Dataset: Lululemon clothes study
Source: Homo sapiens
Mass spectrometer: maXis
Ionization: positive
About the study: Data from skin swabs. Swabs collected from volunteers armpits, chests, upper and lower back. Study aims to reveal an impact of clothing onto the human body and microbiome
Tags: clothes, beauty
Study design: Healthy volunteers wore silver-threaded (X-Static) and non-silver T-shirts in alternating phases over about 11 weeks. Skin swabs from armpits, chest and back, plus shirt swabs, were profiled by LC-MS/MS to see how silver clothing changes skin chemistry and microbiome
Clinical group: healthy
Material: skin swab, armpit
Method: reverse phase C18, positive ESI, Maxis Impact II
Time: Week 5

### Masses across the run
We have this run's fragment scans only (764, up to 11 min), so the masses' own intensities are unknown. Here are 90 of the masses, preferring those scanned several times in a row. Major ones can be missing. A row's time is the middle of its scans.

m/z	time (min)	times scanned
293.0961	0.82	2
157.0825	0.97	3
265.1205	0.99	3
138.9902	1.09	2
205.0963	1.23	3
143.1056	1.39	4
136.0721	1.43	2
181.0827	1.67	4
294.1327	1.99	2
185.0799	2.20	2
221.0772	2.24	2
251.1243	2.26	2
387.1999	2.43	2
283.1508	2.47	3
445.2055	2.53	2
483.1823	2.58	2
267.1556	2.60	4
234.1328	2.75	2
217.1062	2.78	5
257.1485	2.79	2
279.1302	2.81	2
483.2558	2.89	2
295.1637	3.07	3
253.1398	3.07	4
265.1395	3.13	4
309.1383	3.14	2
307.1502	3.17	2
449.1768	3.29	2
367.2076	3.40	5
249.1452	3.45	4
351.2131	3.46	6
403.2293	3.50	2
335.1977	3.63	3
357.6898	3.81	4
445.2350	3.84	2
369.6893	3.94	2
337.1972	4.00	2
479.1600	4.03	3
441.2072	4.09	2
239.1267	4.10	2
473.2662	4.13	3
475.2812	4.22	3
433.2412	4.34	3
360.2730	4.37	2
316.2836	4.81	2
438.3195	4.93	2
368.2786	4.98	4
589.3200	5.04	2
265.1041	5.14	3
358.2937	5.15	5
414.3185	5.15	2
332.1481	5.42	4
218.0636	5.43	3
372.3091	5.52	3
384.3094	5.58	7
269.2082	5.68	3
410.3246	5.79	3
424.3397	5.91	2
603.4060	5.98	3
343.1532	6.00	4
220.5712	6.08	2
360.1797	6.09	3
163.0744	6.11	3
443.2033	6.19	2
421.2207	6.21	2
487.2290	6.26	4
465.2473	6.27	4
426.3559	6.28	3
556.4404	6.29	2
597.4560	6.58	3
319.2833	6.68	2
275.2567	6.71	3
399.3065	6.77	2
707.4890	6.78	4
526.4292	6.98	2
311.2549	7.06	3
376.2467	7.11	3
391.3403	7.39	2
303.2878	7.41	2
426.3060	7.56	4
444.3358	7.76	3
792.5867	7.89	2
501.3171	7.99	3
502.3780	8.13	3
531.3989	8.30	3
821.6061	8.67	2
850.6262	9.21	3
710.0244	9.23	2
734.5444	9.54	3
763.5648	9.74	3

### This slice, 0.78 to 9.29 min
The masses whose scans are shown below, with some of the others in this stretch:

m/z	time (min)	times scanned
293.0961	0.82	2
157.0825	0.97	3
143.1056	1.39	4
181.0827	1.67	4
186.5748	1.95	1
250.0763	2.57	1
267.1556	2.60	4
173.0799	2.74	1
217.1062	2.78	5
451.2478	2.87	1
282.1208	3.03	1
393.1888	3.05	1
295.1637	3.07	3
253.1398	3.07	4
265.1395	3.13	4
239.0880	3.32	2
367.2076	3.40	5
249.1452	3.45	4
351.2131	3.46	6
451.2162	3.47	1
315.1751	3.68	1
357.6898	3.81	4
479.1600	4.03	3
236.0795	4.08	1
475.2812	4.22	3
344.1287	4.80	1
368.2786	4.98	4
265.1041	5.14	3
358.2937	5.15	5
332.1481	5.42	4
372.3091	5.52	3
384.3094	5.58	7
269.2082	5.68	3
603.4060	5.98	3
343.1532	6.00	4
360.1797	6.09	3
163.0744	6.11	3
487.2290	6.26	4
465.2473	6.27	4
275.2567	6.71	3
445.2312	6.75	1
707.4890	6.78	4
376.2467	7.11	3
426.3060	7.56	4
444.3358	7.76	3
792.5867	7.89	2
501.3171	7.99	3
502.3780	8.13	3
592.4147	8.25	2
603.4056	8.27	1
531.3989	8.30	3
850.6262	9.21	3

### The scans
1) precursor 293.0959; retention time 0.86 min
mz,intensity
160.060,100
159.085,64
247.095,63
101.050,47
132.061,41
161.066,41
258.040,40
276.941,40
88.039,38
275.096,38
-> The ion is C10H17N2O8+. A better scan would help confirm this.

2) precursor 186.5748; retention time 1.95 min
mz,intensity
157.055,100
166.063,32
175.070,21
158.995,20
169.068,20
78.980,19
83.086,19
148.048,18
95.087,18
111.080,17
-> No annotation.

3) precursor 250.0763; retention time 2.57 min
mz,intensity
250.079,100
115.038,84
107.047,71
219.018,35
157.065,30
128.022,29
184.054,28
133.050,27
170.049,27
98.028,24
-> Unknown.

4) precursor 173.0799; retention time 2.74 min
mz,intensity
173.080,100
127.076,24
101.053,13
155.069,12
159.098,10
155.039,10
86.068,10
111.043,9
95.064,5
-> Likely formula C8H12O4 ([M+H]+, ion C8H13O4+).

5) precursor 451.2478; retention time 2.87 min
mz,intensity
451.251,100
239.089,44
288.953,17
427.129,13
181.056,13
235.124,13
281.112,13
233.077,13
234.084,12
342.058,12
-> Ion formula probably C19H40NaO10+. This ion alone may not settle the call.

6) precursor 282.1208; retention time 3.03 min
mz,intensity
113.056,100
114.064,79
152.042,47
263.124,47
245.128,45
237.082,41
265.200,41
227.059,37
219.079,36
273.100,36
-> Unknown.

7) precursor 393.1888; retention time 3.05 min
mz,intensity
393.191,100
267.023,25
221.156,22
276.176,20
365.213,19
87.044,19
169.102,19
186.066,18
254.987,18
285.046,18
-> Ion formula probably C19H30NaO7+. This ion alone may not settle the call.

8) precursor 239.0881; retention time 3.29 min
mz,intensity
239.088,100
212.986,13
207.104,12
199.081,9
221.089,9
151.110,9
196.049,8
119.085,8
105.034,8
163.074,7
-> Ion formula probably C10H16NaO5+. This ion alone may not settle the call.

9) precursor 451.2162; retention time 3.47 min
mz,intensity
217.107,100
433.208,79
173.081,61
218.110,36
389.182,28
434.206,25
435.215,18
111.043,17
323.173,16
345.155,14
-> Ion formula probably C20H35O11+. Confidence 0.59.
Fragment ions: m/z 111.043 C6H7O2+; m/z 173.081 C8H13O4+; m/z 217.107 C10H17O5+; m/z 323.173 C14H27O8+ loss of C6H8O3; m/z 345.155 C16H25O8+ loss of C4H10O3; m/z 389.182 C18H29O9+ loss of C2H6O2; m/z 433.208 C20H33O10+ loss of H2O
Ranked candidates for C20H34O11 [M+H]+: CC1(CCC(=O)OCCOCCOC(=O)CCC2(C)OCC(CO)O2)OCC(CO)O1 (20%); C=CC(=O)OCC(O)COCCOCCOCCOCCOCC(O)COC(=O)C=C (6%); other (74%)

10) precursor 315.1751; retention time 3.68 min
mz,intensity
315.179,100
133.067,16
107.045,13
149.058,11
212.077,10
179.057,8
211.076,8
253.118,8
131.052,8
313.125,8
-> Not annotated.

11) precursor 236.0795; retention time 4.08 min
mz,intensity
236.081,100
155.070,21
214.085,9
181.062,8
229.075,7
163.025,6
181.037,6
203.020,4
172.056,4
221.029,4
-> Unassigned.

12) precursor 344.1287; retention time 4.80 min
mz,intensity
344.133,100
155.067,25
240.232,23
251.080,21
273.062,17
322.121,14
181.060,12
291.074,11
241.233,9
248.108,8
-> Not annotated.

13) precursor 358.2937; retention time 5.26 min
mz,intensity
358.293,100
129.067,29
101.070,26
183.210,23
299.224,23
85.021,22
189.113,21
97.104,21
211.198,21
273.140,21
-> Ion formula probably C20H40NO4+. A better scan would help confirm this. Some main peaks are unassigned, so the spectrum may be mixed.

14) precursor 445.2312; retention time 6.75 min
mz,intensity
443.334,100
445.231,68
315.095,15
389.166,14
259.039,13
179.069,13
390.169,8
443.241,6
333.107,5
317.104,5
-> Ion formula probably C20H39NaO7P+.

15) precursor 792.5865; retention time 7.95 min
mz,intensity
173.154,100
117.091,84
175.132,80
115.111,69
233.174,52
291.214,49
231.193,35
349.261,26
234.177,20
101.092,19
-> No annotation.

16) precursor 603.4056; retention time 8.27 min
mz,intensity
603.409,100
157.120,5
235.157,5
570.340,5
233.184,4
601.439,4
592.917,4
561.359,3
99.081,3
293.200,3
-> The ion is C30H60NaO10+. This ion alone may not settle the call.

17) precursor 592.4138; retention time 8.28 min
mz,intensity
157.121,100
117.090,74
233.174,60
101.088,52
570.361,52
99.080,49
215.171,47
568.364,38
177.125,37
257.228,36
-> Unassigned.

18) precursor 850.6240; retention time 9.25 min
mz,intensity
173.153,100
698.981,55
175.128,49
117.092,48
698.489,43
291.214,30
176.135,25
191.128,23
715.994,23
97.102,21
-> Small ions: 97.102 C7H13+.

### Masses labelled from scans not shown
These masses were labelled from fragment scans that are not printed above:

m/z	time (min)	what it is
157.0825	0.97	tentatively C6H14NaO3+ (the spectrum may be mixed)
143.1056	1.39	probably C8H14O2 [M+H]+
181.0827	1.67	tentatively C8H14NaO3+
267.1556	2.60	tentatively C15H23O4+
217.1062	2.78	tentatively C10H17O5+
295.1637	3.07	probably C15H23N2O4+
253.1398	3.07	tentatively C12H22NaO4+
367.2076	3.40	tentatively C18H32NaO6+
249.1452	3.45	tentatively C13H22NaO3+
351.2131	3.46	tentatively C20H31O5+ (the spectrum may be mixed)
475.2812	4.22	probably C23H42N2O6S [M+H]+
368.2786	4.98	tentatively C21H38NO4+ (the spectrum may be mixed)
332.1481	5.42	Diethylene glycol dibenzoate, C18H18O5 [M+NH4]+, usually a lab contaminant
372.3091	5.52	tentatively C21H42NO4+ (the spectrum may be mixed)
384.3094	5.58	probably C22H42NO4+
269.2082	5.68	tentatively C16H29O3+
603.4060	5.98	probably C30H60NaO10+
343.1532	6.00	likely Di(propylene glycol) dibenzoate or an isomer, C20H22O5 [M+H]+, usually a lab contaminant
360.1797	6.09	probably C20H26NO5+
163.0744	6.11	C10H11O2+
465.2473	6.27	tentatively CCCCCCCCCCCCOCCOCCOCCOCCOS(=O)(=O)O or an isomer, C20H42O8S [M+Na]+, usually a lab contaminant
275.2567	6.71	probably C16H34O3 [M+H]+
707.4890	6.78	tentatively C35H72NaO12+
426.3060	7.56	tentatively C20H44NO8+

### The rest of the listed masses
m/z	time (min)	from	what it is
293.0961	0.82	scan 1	probably C10H17N2O8+
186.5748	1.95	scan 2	unlabelled
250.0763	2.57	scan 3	unlabelled
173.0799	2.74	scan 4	probably C8H12O4 [M+H]+
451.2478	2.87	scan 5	tentatively C19H40NaO10+
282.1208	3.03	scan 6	unlabelled
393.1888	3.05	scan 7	tentatively C19H30NaO7+
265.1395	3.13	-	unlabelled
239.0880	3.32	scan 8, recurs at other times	tentatively C10H16NaO5+ (perhaps background, or a peak's tail)
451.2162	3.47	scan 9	tentatively C20H35O11+
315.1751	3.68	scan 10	unlabelled
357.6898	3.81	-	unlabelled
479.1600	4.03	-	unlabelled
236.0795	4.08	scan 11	unlabelled
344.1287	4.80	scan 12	unlabelled
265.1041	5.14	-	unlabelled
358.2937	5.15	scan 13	tentatively C20H40NO4+ (the spectrum may be mixed)
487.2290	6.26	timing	probably [M+2Na-H]+ of the molecule that gives 465.2473 (tentatively CCCCCCCCCCCCOCCOCCOCCOCCOS(=O)(=O)O or an isomer), usually a lab contaminant
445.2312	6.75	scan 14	tentatively C20H39NaO7P+
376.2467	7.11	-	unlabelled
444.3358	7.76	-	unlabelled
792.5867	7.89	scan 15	unlabelled
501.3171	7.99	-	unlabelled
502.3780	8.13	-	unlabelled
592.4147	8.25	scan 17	unlabelled
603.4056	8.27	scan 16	probably C30H60NaO10+
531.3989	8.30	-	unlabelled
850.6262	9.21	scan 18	unlabelled

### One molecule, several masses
- At 6.27 min, 2 masses probably come from one molecule, tentatively CCCCCCCCCCCCOCCOCCOCCOCCOS(=O)(=O)O or an isomer (C20H42O8S), usually a lab contaminant: 465.2473 [M+Na]+ and 487.2290 [M+2Na-H]+.